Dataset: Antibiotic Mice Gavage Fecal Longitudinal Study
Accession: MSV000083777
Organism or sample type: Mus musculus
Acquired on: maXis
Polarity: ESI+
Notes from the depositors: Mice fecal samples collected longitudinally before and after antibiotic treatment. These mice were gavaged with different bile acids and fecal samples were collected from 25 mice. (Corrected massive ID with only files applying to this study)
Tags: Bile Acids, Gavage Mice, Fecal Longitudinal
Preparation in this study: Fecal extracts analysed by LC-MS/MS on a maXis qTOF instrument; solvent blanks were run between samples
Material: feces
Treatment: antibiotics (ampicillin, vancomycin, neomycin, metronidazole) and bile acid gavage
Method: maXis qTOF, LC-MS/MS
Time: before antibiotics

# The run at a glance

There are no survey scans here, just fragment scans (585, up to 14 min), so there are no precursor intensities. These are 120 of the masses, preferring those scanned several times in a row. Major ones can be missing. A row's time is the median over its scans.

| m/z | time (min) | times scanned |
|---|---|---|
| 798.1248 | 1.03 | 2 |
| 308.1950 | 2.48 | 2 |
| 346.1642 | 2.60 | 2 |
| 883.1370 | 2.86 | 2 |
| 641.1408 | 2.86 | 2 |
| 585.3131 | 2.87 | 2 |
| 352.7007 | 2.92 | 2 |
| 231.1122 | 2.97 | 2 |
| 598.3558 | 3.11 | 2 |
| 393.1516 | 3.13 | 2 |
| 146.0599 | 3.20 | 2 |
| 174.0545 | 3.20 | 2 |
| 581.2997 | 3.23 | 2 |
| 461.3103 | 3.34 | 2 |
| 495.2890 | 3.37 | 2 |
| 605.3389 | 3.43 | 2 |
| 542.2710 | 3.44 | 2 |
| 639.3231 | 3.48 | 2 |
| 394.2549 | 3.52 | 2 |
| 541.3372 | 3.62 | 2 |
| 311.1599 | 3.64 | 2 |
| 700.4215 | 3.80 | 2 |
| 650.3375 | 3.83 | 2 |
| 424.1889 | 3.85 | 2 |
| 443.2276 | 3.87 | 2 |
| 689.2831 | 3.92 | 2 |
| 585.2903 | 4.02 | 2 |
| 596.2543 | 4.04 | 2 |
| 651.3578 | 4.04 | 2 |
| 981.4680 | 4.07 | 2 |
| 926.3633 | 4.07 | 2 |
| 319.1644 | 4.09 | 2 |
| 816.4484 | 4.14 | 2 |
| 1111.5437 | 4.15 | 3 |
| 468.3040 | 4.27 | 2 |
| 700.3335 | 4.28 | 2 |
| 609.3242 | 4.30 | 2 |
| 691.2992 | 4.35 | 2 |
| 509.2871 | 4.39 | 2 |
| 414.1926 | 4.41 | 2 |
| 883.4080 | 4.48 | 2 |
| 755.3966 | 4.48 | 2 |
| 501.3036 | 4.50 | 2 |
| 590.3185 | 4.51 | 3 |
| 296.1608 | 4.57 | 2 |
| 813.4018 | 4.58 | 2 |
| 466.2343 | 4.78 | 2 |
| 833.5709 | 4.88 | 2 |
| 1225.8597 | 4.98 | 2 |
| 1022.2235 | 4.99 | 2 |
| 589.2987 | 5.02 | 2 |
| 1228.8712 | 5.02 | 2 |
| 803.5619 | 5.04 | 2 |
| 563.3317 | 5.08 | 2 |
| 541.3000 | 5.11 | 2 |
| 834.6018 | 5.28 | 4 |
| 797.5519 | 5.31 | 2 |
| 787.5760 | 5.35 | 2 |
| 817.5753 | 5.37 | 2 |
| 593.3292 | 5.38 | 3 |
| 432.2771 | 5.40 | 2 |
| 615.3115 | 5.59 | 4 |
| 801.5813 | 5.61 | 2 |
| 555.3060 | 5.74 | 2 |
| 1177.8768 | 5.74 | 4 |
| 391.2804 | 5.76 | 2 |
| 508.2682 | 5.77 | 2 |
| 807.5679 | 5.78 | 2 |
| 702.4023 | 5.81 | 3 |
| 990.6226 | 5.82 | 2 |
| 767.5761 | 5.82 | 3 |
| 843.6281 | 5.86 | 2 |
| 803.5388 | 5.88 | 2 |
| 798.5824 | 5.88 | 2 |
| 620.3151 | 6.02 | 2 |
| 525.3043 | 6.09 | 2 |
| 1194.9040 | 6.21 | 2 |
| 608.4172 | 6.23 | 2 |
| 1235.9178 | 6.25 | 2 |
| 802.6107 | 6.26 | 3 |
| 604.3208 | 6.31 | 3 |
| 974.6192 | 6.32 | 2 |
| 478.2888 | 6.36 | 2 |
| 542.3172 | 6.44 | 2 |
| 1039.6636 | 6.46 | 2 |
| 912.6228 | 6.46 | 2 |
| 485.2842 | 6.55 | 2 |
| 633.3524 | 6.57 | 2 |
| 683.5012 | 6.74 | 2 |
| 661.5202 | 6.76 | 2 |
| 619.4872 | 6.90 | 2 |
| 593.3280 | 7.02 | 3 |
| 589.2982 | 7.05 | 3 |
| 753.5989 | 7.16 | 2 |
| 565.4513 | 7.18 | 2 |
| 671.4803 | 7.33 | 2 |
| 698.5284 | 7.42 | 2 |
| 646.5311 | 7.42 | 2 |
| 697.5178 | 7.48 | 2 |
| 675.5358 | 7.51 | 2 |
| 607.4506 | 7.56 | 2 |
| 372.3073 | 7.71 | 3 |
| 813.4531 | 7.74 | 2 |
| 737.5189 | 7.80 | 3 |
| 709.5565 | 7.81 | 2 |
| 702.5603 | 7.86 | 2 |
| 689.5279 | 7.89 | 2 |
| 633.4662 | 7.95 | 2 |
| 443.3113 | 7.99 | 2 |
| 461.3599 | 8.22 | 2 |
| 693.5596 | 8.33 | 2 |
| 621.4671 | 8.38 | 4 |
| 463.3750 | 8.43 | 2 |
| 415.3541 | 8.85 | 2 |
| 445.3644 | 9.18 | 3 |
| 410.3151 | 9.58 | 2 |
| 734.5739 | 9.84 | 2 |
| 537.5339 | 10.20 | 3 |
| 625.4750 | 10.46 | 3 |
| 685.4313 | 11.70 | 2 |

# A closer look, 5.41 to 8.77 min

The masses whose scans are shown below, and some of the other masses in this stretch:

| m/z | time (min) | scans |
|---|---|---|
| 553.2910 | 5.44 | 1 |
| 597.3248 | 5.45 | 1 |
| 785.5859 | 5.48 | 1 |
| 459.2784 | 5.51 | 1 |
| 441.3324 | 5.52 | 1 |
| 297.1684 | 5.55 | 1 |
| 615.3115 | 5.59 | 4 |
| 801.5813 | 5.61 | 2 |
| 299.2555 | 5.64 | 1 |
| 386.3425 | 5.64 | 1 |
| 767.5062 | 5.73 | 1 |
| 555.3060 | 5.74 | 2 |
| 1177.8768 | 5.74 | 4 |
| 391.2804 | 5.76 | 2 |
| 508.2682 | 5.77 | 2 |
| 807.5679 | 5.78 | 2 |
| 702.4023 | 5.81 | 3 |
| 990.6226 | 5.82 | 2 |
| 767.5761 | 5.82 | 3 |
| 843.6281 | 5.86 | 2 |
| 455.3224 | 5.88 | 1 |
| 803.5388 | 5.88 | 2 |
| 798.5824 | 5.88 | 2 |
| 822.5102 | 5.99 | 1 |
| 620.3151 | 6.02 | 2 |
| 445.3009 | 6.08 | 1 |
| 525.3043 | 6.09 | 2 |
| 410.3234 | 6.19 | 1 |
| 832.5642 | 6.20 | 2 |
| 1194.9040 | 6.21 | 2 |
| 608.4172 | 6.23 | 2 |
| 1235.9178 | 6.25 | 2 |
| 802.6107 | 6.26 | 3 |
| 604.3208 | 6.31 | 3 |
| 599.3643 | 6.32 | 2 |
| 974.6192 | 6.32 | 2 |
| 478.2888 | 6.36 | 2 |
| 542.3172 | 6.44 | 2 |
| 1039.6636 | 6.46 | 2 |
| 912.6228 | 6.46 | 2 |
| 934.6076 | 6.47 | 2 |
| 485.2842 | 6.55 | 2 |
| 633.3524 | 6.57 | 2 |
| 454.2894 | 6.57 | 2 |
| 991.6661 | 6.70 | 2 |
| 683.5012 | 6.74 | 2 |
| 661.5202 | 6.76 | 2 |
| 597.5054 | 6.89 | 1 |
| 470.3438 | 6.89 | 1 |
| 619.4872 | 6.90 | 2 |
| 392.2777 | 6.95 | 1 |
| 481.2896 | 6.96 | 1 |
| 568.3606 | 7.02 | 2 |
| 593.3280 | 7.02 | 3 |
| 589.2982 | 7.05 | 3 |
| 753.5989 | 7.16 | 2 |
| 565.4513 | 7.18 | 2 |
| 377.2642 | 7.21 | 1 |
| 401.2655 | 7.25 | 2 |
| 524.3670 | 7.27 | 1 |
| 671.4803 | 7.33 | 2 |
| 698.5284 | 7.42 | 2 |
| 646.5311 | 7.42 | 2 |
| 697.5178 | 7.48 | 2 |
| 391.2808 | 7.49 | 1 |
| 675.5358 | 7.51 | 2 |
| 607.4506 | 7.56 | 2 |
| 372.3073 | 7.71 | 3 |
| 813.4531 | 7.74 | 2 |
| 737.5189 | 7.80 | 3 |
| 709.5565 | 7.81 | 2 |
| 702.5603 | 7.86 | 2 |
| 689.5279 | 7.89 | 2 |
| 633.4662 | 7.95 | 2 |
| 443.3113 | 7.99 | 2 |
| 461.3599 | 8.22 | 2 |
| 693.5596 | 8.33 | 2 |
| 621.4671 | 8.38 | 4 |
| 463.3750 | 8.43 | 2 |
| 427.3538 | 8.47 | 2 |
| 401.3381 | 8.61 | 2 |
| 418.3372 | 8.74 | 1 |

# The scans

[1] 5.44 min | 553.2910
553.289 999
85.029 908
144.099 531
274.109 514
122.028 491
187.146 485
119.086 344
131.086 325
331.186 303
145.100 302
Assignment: Fragments with one fitting formula: 131.086 C10H11+, 119.086 C9H11+, 85.029 C4H5O2+.

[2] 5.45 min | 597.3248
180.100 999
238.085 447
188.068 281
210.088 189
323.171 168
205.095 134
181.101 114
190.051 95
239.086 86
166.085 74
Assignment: Unassigned.

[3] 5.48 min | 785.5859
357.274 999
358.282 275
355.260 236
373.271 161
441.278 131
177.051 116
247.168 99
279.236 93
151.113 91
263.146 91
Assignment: Ion formula C48H81O8+; adduct and structure open. This scan alone may not settle the call. Some main peaks are unassigned, so the spectrum may be mixed.

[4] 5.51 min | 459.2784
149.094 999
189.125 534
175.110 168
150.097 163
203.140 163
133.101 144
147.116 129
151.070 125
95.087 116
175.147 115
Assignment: Fragments with one fitting formula: 147.116 C11H15+, 133.101 C10H13+.

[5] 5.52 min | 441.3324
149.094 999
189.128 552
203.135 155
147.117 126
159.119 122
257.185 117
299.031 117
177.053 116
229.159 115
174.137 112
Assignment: Tentative composition C27H46NaO3+. Class: Steroids and steroid derivatives.
Possible structures for C27H46O3 [M+Na]+ (probability):
- 7alpha,25-dihydroxycholesterol, CC(CCCC(C)(C)O)C1CCC2C3C(O)C=C4CC(O)CCC4(C)C3CCC12C, p=0.15
- 7alpha,12alpha-dihydroxy-5beta-cholestan-3-one, CC(C)CCCC(C)C1CCC2C3C(O)CC4CC(=O)CCC4(C)C3CC(O)C12C, p=0.03
- other, p=0.82
Annotated peaks:
- 147.117 = C11H15+
- 149.094 = C8H14NaO+
- 177.053 = C8H10NaO3+
- 229.159 = C16H21O+

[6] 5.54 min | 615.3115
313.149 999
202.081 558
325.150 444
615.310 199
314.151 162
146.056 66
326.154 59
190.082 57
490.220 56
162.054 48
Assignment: [M+Na]+ of C33H44N4O6, probably Urobilinogen, CCC1=C(C)C(Cc2[nH]c(Cc3[nH]c(CC4NC(=O)C(C)=C4CC)c(C)c3CCC(=O)O)c(CCC(=O)O)c2C)NC1=O. Class: Tetrapyrroles and derivatives.
Possible structures for C33H44N4O6 [M+Na]+ (probability):
- Urobilinogen, CCC1=C(C)C(Cc2[nH]c(Cc3[nH]c(CC4NC(=O)C(C)=C4CC)c(C)c3CCC(=O)O)c(CCC(=O)O)c2C)NC1=O, p=0.71
- CCC1=C(C)C(Cc2[nH]c(Cc3[nH]c(CC4NC(=O)C(CC)=C4C)c(C)c3CCC(=O)O)c(CCC(=O)O)c2C)NC1=O, p=0.08
- other, p=0.21
Annotated peaks:
- 146.056 = C4H8N3O3+
- 162.054 = C9H8NO2+
- 190.082 = C6H12N3O4+
- 202.081 = C7H12N3O4+
- 615.310 = C33H44N4NaO6+ precursor

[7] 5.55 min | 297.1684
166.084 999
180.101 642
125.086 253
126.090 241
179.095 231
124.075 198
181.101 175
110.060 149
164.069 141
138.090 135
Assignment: Unknown.

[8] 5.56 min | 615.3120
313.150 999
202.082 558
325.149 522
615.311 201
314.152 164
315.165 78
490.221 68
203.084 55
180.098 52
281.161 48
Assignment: [M+Na]+ of C33H44N4O6, probably Urobilinogen, CCC1=C(C)C(Cc2[nH]c(Cc3[nH]c(CC4NC(=O)C(C)=C4CC)c(C)c3CCC(=O)O)c(CCC(=O)O)c2C)NC1=O. Class: Tetrapyrroles and derivatives.
Possible structures for C33H44N4O6 [M+Na]+ (probability):
- Urobilinogen, CCC1=C(C)C(Cc2[nH]c(Cc3[nH]c(CC4NC(=O)C(C)=C4CC)c(C)c3CCC(=O)O)c(CCC(=O)O)c2C)NC1=O, p=0.71
- CCC1=C(C)C(Cc2[nH]c(Cc3[nH]c(CC4NC(=O)C(CC)=C4C)c(C)c3CCC(=O)O)c(CCC(=O)O)c2C)NC1=O, p=0.08
- other, p=0.21
Annotated peaks:
- 180.098 = C5H14N3O4+
- 202.082 = C7H12N3O4+
- 615.311 = C33H44N4NaO6+ precursor

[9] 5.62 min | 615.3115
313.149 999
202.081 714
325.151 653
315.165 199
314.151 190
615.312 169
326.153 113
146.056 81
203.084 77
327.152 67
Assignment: [M+Na]+ of C33H44N4O6, probably Urobilinogen, CCC1=C(C)C(Cc2[nH]c(Cc3[nH]c(CC4NC(=O)C(C)=C4CC)c(C)c3CCC(=O)O)c(CCC(=O)O)c2C)NC1=O. Class: Tetrapyrroles and derivatives.
Possible structures for C33H44N4O6 [M+Na]+ (probability):
- Urobilinogen, CCC1=C(C)C(Cc2[nH]c(Cc3[nH]c(CC4NC(=O)C(C)=C4CC)c(C)c3CCC(=O)O)c(CCC(=O)O)c2C)NC1=O, p=0.71
- CCC1=C(C)C(Cc2[nH]c(Cc3[nH]c(CC4NC(=O)C(CC)=C4C)c(C)c3CCC(=O)O)c(CCC(=O)O)c2C)NC1=O, p=0.08
- other, p=0.21
Annotated peaks:
- 146.056 = C4H8N3O3+
- 202.081 = C7H12N3O4+
- 615.312 = C33H44N4NaO6+ precursor

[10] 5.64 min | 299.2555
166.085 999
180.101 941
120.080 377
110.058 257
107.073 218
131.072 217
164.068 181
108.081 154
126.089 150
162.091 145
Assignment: Unknown.

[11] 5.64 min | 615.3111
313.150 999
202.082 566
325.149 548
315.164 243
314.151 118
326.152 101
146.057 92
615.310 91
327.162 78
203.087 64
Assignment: [M+Na]+ of C33H44N4O6; best candidate, uncertain: Urobilinogen, CCC1=C(C)C(Cc2[nH]c(Cc3[nH]c(CC4NC(=O)C(C)=C4CC)c(C)c3CCC(=O)O)c(CCC(=O)O)c2C)NC1=O. Class: Tetrapyrroles and derivatives.
Possible structures for C33H44N4O6 [M+Na]+ (probability):
- Urobilinogen, CCC1=C(C)C(Cc2[nH]c(Cc3[nH]c(CC4NC(=O)C(C)=C4CC)c(C)c3CCC(=O)O)c(CCC(=O)O)c2C)NC1=O, p=0.56
- CCC1=C(C)C(Cc2[nH]c(Cc3[nH]c(CC4NC(=O)C(CC)=C4C)c(C)c3CCC(=O)O)c(CCC(=O)O)c2C)NC1=O, p=0.16
- other, p=0.28
Annotated peaks:
- 146.057 = C7H9NNaO+
- 202.082 = C7H12N3O4+
- 327.162 = C12H24N4NaO5+
- 615.310 = C33H44N4NaO6+ precursor

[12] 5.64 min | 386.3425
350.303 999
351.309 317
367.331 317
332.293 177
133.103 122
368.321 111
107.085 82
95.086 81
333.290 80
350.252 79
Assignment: Fragments with one fitting formula: 107.085 C8H11+, 95.086 C7H11+.

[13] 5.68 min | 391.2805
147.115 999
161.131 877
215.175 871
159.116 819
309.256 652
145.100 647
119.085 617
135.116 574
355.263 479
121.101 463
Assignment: Fragments with one fitting formula: 135.116 C10H15+, 121.101 C9H13+, 119.085 C9H11+.

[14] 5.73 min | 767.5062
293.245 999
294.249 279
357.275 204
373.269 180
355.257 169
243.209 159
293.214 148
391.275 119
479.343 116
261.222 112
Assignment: Unknown.

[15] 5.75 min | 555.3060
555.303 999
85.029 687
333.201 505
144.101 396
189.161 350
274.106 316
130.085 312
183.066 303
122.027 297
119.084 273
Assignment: Fragments with one fitting formula: 85.029 C4H5O2+.

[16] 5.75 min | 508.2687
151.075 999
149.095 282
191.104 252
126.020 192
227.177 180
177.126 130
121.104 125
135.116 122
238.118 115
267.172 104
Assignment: Unassigned.

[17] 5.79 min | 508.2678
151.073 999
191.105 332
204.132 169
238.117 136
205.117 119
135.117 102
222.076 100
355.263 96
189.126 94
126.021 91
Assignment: Fragments with one fitting formula: 135.117 C10H15+.

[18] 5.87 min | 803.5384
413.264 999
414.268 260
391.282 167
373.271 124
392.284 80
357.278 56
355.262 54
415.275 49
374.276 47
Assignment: Ion formula C48H76NaO8+; adduct and structure open. Class: Steroids and steroid derivatives.
Annotated peaks:
- 413.264 = C24H38NaO4+

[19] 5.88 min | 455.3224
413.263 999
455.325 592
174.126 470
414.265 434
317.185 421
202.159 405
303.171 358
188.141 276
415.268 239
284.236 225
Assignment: Not annotated.

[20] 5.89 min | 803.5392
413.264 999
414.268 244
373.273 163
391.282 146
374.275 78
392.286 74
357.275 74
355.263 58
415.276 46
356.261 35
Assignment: Ion formula C48H76NaO8+; adduct and structure open. Class: Steroids and steroid derivatives.
Annotated peaks:
- 355.263 = C24H35O2+
- 357.275 = C22H38NaO2+
- 373.273 = C24H37O3+
- 413.264 = C24H38NaO4+

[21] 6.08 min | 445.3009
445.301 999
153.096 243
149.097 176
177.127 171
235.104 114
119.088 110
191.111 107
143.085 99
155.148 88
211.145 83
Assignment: Fragments with one fitting formula: 143.085 C11H11+.

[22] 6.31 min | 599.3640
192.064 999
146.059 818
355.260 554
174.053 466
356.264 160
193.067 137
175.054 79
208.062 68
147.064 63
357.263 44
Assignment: Ion C34H51N2O7+, likely [M+NH4]+ of C34H47NO7; structure open. Class: Steroids and steroid derivatives.
Possible structures for C34H47NO7 [M+NH4]+ (probability):
- CC(CCC(=O)O)C1CCC2C3C(O)CC4CC(OC(=O)CC5C(=O)Nc6ccccc65)CCC4(C)C3CC(O)C12C (in silico), p=0.15
- other, p=0.85
Annotated peaks:
- 146.059 = C9H8NO+
- 192.064 = C10H10NO3+
- 355.260 = C19H35N2O4+

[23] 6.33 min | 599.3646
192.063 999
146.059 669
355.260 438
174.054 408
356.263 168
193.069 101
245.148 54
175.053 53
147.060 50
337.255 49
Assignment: Ion C34H51N2O7+, likely [M+NH4]+ of C34H47NO7; structure open. Class: Steroids and steroid derivatives.
Possible structures for C34H47NO7 [M+NH4]+ (probability):
- CC(CCC(=O)O)C1CCC2C3C(O)CC4CC(OC(=O)CC5C(=O)Nc6ccccc65)CCC4(C)C3CC(O)C12C (in silico), p=0.15
- other, p=0.85
Annotated peaks:
- 174.054 = C10H8NO2+
- 245.148 = C11H21N2O4+
- 355.260 = C19H35N2O4+

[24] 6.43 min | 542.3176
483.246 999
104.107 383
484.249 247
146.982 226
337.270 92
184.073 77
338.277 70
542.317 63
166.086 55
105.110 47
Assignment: Ion formula C26H50NNaO7P+; adduct and structure open. Class: Glycerophospholipids.
Annotated peaks:
- 104.107 = C5H14NO+
- 146.982 = C2H5NaO4P+
- 166.086 = C9H12NO2+
- 337.270 = C19H38NaO3+
- 483.246 = C23H41NaO7P+ (loss of C3H9N)
- 542.317 = C26H50NNaO7P+ precursor

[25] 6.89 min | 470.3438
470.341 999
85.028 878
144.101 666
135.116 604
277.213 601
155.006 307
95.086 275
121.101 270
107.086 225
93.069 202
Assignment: Fragments with one fitting formula: 135.116 C10H15+, 121.101 C9H13+, 107.086 C8H11+, 95.086 C7H11+, 93.069 C7H9+, 85.028 C4H5O2+.

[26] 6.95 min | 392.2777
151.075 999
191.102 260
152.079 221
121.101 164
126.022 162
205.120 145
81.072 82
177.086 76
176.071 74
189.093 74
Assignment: Ion formula C23H38NO4+; adduct and structure open.
Annotated peaks:
- 121.101 = C9H13+
- 151.075 = C9H11O2+
- 176.071 = C10H10NO2+

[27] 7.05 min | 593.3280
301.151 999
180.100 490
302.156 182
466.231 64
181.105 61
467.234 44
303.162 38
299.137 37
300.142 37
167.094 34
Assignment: Ion C33H45N4O6+, likely [M+H]+ of C33H44N4O6; structure open. Class: Tetrapyrroles and derivatives.
Possible structures for C33H44N4O6 [M+H]+ (probability):
- Urobilinogen, CCC1=C(C)C(Cc2[nH]c(Cc3[nH]c(CC4NC(=O)C(C)=C4CC)c(C)c3CCC(=O)O)c(CCC(=O)O)c2C)NC1=O, p=0.45
- other, p=0.55
Annotated peaks:
- 180.100 = C8H12N4O+•
- 466.231 = C26H32N3O5+
- 467.234 = C30H31N2O3+

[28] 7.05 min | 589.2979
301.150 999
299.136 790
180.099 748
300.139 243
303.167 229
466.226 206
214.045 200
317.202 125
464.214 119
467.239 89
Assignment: Ion C33H41N4O6+, likely [M+H]+ of C33H40N4O6; structure open. Class: Tetrapyrroles and derivatives.
Annotated peaks:
- 214.045 = C7H8N3O5+
- 301.150 = C12H21N4O5+
- 317.202 = C22H25N2+
- 466.226 = C30H30N2O3+•

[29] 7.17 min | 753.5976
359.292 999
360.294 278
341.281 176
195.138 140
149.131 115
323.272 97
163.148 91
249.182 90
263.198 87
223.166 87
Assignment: [2M+H]+, C24H40O3, CC(CCC(=O)O)C1CCC2C3CCC4CC(O)CCC4(C)C3CCC12C, Lithocholic acid [level 2]. Class: Steroids and steroid derivatives.
Annotated peaks:
- 163.148 = C12H19+
- 195.138 = C12H19O2+
- 323.272 = C24H35+
- 359.292 = C24H39O2+

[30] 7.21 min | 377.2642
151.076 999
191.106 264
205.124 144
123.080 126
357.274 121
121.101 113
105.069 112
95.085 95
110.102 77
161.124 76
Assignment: Fragments with one fitting formula: 121.101 C9H13+, 105.069 C8H9+, 95.085 C7H11+. Candidate ion formulas, none certain: C18H37N2O6+, score 0.14.

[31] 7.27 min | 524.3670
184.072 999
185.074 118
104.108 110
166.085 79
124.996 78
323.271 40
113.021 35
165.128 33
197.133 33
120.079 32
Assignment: Ion formula C26H55NO7P+; adduct and structure open. Class: Glycerophospholipids.
Annotated peaks:
- 323.271 = C17H40O3P+

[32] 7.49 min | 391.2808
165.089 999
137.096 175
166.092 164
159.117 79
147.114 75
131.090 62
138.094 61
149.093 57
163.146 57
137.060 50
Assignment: Tentative composition C24H39O4+. This scan alone may not settle the call.

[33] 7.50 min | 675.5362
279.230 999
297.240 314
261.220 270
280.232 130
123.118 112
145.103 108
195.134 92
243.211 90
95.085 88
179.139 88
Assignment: Fragments with one fitting formula: 95.085 C7H11+.

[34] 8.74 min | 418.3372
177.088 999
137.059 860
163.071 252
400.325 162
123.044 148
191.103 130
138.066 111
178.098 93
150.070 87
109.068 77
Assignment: Mass differences fit H2O to 400.325. Fragments with one fitting formula: 138.066 C6H8N3O+, 123.044 C7H7O2+.

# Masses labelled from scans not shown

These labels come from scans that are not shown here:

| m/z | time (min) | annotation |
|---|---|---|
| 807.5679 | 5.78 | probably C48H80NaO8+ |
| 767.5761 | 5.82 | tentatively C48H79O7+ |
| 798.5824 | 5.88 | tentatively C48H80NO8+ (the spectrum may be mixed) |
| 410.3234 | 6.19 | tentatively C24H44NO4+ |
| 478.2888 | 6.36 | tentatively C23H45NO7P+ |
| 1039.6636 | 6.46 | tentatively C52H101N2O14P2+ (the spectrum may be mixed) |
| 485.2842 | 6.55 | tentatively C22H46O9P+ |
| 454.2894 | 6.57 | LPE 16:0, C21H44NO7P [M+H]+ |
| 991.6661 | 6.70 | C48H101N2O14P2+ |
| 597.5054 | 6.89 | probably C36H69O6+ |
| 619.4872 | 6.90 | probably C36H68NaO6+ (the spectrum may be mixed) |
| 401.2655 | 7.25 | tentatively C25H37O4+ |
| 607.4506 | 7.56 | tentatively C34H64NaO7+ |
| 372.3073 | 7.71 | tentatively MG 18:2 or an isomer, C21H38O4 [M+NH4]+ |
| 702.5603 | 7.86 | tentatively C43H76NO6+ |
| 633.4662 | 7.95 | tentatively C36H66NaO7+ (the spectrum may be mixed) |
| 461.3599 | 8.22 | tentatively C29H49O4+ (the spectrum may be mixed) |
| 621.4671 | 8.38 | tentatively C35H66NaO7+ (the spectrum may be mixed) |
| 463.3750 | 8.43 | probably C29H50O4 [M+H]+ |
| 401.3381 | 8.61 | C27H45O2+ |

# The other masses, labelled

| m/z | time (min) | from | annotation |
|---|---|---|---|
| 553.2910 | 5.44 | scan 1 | unknown |
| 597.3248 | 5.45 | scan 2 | unknown |
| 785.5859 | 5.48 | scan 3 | probably C48H81O8+ (the spectrum may be mixed) |
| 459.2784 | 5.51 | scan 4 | unknown |
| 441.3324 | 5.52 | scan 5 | tentatively C27H46NaO3+ |
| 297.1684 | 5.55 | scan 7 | unknown |
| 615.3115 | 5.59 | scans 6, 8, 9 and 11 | likely Urobilinogen, C33H44N4O6 [M+Na]+ |
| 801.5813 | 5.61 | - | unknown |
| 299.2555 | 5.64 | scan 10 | unknown |
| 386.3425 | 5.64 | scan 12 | unknown |
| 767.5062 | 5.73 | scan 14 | unknown |
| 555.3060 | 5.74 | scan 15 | unknown |
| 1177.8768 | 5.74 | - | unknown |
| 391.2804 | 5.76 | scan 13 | unknown |
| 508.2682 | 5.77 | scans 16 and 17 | unknown |
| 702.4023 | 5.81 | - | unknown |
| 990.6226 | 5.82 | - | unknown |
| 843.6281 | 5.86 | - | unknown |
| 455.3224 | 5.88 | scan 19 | unknown |
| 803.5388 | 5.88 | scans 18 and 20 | C48H76NaO8+ |
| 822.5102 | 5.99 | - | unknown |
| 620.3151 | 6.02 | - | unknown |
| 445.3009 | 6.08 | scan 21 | unknown |
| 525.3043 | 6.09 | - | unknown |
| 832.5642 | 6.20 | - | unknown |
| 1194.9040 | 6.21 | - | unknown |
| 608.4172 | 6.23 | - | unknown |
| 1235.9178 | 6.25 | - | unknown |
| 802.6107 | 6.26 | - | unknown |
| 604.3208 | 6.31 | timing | probably [M+Na]+ of the molecule that gives 599.3643 (C34H47NO7) |
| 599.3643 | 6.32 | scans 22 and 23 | probably C34H47NO7 [M+NH4]+ |
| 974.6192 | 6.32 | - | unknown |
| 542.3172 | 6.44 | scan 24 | C26H50NNaO7P+ |
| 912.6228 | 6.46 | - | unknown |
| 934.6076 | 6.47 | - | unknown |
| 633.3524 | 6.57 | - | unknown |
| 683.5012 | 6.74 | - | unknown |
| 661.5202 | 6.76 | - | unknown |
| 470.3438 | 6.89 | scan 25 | unknown |
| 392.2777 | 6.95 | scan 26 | C23H38NO4+ |
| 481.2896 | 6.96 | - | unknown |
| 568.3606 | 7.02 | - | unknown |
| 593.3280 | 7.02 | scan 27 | probably C33H44N4O6 [M+H]+ |
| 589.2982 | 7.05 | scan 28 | probably C33H40N4O6 [M+H]+ |
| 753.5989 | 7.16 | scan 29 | putatively Lithocholic acid, C24H40O3 [2M+H]+ |
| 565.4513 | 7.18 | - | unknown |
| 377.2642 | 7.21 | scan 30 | unknown |
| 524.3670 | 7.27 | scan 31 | C26H55NO7P+ |
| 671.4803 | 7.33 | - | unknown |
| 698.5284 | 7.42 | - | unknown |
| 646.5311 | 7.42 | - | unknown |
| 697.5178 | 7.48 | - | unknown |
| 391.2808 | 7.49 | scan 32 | tentatively C24H39O4+ |
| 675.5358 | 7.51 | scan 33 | unknown |
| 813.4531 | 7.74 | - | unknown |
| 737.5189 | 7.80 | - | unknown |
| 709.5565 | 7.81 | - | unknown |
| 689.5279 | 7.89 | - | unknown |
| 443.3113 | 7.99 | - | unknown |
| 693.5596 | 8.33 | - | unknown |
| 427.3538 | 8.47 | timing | probably [M+H-2H2O]+ of the molecule that gives 463.3750 (C29H50O4) |
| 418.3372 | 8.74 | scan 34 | unknown |

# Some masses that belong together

- At 6.32 min, 2 masses probably come from one molecule, C34H47NO7: 599.3643 [M+NH4]+ and 604.3208 [M+Na]+.
- At 8.43 min, 2 masses probably come from one molecule, C29H50O4: 463.3750 [M+H]+ and 427.3538 [M+H-2H2O]+.